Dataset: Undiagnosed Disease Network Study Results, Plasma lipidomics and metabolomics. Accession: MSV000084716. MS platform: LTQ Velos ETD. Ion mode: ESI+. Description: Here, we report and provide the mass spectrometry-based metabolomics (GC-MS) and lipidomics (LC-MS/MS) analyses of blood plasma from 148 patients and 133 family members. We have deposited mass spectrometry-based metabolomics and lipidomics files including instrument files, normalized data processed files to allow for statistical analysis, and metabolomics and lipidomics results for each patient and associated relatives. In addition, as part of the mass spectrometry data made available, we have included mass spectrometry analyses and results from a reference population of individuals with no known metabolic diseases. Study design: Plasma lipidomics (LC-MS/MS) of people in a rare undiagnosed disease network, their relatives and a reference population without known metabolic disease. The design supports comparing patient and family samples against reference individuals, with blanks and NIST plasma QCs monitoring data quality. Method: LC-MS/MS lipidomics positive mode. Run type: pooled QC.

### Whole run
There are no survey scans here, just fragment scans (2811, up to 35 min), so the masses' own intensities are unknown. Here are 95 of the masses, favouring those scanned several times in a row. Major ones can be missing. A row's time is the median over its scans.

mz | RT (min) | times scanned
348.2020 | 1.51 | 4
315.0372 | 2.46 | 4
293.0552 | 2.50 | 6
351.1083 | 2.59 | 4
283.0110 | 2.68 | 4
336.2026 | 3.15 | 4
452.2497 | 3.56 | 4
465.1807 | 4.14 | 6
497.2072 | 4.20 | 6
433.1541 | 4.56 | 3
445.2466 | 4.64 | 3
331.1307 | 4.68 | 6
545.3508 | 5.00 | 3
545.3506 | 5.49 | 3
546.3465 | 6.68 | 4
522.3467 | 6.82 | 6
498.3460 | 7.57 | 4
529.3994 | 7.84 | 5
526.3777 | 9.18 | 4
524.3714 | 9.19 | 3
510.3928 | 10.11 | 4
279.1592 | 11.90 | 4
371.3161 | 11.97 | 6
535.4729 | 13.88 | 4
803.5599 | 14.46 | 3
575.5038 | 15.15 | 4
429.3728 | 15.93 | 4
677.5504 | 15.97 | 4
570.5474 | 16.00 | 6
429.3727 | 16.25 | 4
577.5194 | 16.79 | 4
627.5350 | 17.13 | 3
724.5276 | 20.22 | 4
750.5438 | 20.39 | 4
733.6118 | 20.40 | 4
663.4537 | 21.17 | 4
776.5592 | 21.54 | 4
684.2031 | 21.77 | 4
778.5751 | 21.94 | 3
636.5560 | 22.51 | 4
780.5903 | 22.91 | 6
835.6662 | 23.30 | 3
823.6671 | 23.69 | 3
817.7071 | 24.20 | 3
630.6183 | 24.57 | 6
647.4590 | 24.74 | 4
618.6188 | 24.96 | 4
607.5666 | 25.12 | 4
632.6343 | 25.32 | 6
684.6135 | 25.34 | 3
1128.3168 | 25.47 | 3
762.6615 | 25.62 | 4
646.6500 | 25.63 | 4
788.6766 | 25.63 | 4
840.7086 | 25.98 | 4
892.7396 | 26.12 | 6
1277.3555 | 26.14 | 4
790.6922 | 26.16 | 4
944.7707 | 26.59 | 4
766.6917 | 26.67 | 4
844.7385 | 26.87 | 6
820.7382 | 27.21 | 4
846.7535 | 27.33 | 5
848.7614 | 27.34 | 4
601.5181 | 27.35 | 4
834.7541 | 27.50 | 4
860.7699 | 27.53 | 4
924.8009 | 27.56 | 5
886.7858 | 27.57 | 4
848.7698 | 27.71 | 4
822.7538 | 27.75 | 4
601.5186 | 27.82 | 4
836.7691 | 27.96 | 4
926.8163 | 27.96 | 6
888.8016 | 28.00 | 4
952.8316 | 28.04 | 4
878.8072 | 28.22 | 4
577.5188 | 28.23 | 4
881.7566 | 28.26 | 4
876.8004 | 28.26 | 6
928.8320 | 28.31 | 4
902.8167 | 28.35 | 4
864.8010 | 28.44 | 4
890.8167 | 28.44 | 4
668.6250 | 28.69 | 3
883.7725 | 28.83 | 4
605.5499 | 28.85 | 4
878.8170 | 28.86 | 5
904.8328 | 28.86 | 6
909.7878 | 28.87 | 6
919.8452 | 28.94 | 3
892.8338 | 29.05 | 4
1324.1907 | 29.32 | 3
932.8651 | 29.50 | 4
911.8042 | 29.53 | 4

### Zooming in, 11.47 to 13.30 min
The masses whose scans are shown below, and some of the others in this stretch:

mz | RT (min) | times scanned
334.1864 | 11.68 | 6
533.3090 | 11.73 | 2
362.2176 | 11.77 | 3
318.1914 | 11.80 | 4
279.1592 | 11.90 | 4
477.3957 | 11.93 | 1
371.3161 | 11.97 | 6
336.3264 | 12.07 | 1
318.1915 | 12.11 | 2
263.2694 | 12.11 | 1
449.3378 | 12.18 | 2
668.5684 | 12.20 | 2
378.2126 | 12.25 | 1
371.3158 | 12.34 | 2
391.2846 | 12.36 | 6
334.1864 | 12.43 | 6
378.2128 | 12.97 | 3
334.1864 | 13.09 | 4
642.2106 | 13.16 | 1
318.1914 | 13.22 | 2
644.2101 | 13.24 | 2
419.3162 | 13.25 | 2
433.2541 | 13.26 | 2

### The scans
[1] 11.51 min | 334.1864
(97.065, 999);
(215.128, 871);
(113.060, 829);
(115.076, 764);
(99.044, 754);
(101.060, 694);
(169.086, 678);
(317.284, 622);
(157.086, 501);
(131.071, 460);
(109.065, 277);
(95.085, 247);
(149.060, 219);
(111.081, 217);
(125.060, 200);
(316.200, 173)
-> Best ion formula, uncertain: C15H28NO7+. The call may need more than this one scan.
Peaks:
  95.085 = C7H11+
  97.065 = C6H9O+
  99.044 = C5H7O2+
  101.060 = C5H9O2+
  109.065 = C7H9O+
  111.081 = C7H11O+
  113.060 = C6H9O2+
  115.076 = C6H11O2+
  125.060 = C7H9O2+
  131.071 = C6H11O3+
  149.060 = C9H9O2+
  157.086 = C8H13O3+
  169.086 = C9H13O3+
  215.128 = C11H19O4+

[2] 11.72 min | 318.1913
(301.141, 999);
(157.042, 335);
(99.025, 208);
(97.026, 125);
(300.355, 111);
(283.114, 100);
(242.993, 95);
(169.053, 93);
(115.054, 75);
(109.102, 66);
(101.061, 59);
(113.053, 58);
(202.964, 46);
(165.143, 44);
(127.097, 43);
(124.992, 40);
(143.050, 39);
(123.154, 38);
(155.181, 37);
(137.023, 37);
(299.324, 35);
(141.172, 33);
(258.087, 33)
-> Ion formula C15H28NO6+; adduct and structure open. This scan alone may not settle the call. Much of the strong signal is not assigned to this ion.

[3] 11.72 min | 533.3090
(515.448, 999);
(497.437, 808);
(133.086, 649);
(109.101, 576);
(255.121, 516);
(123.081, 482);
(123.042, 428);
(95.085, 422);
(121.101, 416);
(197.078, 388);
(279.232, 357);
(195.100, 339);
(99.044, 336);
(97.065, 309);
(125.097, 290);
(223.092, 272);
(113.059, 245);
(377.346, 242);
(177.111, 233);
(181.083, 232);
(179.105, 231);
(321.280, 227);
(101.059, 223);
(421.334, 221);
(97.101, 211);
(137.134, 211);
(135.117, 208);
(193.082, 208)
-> Fragments with one fitting formula: 135.117 C10H15+, 133.086 C6H13O3+, 125.097 C8H13O+, 123.081 C8H11O+, 121.101 C9H13+, 109.101 C8H13+, 99.044 C5H7O2+, 97.065 C6H9O+, 95.085 C7H11+. No formula scored well. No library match.

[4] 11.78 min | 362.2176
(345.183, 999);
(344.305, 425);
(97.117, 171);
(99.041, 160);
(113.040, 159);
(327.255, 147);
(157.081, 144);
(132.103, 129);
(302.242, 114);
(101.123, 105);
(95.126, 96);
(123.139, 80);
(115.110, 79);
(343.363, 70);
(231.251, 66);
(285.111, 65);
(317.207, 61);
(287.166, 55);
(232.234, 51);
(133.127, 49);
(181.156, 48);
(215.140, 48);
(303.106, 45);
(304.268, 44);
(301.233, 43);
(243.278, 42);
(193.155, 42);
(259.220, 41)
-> Ion formula C17H32NO7+; adduct and structure open. This scan alone may not settle the call. Much of the strong signal is not assigned to this ion.

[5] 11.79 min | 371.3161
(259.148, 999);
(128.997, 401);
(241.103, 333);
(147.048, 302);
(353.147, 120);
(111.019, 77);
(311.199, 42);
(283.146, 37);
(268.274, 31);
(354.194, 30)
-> Ion formula C22H43O4+; adduct and structure open. This scan alone may not settle the call. Much of the strong signal is not assigned to this ion.

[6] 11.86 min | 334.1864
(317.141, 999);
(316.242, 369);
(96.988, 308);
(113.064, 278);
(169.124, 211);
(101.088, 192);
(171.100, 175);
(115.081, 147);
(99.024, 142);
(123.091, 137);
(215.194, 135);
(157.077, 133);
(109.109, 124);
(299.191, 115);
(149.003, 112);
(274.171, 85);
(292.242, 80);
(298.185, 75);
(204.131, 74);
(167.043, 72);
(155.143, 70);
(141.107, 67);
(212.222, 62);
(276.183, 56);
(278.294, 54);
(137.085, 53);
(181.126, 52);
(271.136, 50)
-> Fragments with one fitting formula: 157.077 C10H9N2+, 123.091 C7H11N2+. No formula scored well. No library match.

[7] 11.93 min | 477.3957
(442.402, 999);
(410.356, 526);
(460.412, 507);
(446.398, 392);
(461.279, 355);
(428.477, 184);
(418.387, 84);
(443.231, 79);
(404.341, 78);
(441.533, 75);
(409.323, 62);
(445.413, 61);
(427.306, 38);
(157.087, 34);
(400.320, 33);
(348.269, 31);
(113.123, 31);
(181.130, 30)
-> Best ion formula, uncertain: C30H53O4+. This scan alone may not settle the call. Much of the strong signal is not assigned to this ion.

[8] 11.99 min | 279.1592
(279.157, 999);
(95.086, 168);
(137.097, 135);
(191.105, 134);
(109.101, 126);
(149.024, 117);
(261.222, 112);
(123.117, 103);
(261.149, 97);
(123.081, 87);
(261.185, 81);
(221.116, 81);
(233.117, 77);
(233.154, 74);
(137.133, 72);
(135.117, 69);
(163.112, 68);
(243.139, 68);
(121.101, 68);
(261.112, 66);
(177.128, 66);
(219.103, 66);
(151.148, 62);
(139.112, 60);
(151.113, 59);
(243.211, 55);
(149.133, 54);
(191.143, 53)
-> C16H23O4+; most likely C16H22O4 as [M+H]+. No structure assigned.
Chance of each structure for C16H22O4 [M+H]+:
  0.10 Dibutyl phthalate, CCCCOC(=O)c1ccccc1C(=O)OCCCC
  0.90 other
Peaks:
  95.086 = C7H11+
  109.101 = C8H13+
  121.101 = C9H13+
  123.081 = C8H11O+
  123.117 = C9H15+
  135.117 = C10H15+
  137.097 = C9H13O+
  137.133 = C10H17+
  139.112 = C9H15O+
  149.024 = C8H5O3+
  149.133 = C11H17+
  151.113 = C10H15O+
  151.148 = C11H19+
  163.112 = C11H15O+
  177.128 = C12H17O+
  191.143 = C13H19O+
  219.103 = C13H15O3+
  233.117 = C14H17O3+
  233.154 = C15H21O2+
  243.139 = C16H19O2+
  261.149 = C16H21O3+
  279.157 = precursor

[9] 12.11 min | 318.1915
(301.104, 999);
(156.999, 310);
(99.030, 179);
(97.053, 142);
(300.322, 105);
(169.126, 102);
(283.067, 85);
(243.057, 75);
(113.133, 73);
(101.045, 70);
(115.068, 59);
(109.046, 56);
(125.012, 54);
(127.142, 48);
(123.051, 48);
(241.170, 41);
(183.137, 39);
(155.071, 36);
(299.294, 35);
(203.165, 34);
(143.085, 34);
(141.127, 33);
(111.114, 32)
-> Ion formula C15H28NO6+; adduct and structure open. This scan alone may not settle the call. Much of the strong signal is not assigned to this ion.

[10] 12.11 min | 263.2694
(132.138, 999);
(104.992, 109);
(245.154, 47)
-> Best ion formula, uncertain: C14H35N2O2+.
Peaks:
  132.138 = C7H18NO+

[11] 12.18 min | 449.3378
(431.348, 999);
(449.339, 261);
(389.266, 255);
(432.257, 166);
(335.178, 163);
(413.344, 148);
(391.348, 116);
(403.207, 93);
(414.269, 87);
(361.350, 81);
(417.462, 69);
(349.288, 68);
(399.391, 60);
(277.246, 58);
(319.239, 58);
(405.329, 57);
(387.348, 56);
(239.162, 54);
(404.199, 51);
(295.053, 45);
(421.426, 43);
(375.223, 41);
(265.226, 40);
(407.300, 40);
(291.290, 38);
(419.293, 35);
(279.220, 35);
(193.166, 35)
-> Best ion formula, uncertain: C26H45N2O4+. This scan alone may not settle the call. Much of the strong signal is not assigned to this ion.

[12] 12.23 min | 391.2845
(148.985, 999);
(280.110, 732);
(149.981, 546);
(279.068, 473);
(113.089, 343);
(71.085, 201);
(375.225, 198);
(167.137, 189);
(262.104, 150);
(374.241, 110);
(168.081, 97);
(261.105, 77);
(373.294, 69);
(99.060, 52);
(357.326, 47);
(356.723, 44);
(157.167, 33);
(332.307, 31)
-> Best ion formula, uncertain: C24H39O4+. Much of the strong signal is not assigned to this ion.

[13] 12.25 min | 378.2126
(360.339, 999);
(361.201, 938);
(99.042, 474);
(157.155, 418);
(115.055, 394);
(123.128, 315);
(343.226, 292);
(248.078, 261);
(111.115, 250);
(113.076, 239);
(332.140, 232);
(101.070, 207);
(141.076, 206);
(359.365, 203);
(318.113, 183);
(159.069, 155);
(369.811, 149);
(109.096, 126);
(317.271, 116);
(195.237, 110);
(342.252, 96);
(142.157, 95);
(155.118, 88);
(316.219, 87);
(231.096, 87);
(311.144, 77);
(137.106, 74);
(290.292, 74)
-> Best ion formula, uncertain: C17H32NO8+. This scan alone may not settle the call. Much of the strong signal is not assigned to this ion.

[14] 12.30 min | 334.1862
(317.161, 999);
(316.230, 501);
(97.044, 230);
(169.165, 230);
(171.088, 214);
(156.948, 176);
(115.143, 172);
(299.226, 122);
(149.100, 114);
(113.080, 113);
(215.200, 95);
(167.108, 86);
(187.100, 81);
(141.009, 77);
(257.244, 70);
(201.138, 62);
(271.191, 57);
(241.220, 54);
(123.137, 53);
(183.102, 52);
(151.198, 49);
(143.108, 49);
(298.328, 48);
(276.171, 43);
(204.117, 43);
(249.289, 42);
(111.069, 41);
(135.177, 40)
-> Ion formula C15H28NO7+; adduct and structure open. This scan alone may not settle the call.

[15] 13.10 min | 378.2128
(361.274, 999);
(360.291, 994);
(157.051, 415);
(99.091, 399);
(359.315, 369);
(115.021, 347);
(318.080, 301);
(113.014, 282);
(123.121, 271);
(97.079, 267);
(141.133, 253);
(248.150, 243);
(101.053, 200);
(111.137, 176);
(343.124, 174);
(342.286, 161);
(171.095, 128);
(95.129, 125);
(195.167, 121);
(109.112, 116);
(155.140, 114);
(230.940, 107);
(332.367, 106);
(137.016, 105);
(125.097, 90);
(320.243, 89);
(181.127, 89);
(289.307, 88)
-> Best ion formula, uncertain: C17H32NO8+. This scan alone may not settle the call. Much of the strong signal is not assigned to this ion.

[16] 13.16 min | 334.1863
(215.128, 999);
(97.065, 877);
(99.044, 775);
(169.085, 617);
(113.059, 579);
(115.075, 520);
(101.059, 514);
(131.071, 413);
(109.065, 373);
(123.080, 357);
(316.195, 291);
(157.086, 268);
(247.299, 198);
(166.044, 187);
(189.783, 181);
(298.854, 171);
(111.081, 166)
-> Best ion formula, uncertain: C15H28NO7+. The call may need more than this one scan.
Peaks:
  97.065 = C6H9O+
  99.044 = C5H7O2+
  101.059 = C5H9O2+
  109.065 = C7H9O+
  111.081 = C7H11O+
  113.059 = C6H9O2+
  115.075 = C6H11O2+
  123.080 = C8H11O+
  131.071 = C6H11O3+
  157.086 = C8H13O3+
  169.085 = C9H13O3+
  215.128 = C11H19O4+

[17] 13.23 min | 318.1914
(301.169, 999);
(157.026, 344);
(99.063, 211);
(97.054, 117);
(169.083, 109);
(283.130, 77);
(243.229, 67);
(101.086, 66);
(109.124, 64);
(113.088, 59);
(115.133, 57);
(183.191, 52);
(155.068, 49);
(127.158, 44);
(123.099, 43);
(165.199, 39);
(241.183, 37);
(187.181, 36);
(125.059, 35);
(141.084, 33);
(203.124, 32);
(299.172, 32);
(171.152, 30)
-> Best ion formula, uncertain: C15H28NO6+. This scan alone may not settle the call.

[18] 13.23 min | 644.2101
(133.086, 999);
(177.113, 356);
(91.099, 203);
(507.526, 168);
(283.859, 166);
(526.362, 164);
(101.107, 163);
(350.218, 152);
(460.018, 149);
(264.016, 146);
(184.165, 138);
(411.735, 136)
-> Fragments with one fitting formula: 133.086 C6H13O3+, 101.107 C5H13N2+. No formula scored well. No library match.

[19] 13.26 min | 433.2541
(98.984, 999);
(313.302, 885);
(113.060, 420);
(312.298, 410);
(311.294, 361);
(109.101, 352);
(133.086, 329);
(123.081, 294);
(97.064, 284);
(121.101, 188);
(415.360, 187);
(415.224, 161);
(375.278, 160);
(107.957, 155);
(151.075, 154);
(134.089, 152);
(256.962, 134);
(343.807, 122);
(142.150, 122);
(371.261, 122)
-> Fragments with one fitting formula: 133.086 C6H13O3+, 123.081 C8H11O+, 121.101 C9H13+, 113.060 C6H9O2+, 109.101 C8H13+. No formula scored well. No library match.

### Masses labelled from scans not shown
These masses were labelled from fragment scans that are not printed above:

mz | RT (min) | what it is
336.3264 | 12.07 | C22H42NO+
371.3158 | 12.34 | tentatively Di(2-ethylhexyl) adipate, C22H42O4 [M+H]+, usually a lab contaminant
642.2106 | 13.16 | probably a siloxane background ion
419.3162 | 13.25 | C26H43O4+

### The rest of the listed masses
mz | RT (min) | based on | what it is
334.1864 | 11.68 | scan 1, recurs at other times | tentatively C15H28NO7+ (perhaps background, or a peak's tail)
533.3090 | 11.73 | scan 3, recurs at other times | unlabelled (perhaps background, or a peak's tail)
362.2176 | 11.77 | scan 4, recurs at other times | probably C17H32NO7+ (the spectrum may be mixed) (perhaps background, or a peak's tail)
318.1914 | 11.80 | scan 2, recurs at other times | probably C15H28NO6+ (the spectrum may be mixed) (perhaps background, or a peak's tail)
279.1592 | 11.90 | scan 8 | probably C16H22O4 [M+H]+
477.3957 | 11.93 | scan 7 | tentatively C30H53O4+ (the spectrum may be mixed)
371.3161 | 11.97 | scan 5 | probably C22H43O4+ (the spectrum may be mixed)
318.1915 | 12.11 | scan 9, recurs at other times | probably C15H28NO6+ (the spectrum may be mixed) (perhaps background, or a peak's tail)
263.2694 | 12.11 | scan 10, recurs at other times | tentatively C14H35N2O2+ (perhaps background, or a peak's tail)
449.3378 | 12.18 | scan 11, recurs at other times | tentatively C26H45N2O4+ (the spectrum may be mixed) (perhaps background, or a peak's tail)
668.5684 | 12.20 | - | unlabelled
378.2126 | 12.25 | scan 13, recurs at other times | tentatively C17H32NO8+ (the spectrum may be mixed) (perhaps background, or a peak's tail)
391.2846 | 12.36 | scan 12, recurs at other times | tentatively C24H39O4+ (the spectrum may be mixed) (perhaps background, or a peak's tail)
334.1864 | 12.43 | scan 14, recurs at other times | probably C15H28NO7+ (perhaps background, or a peak's tail)
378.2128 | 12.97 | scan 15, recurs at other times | tentatively C17H32NO8+ (the spectrum may be mixed) (perhaps background, or a peak's tail)
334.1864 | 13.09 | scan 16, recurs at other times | tentatively C15H28NO7+ (perhaps background, or a peak's tail)
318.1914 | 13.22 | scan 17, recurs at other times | tentatively C15H28NO6+ (perhaps background, or a peak's tail)
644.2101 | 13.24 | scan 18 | unlabelled
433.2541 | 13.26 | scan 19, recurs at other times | unlabelled (perhaps background, or a peak's tail)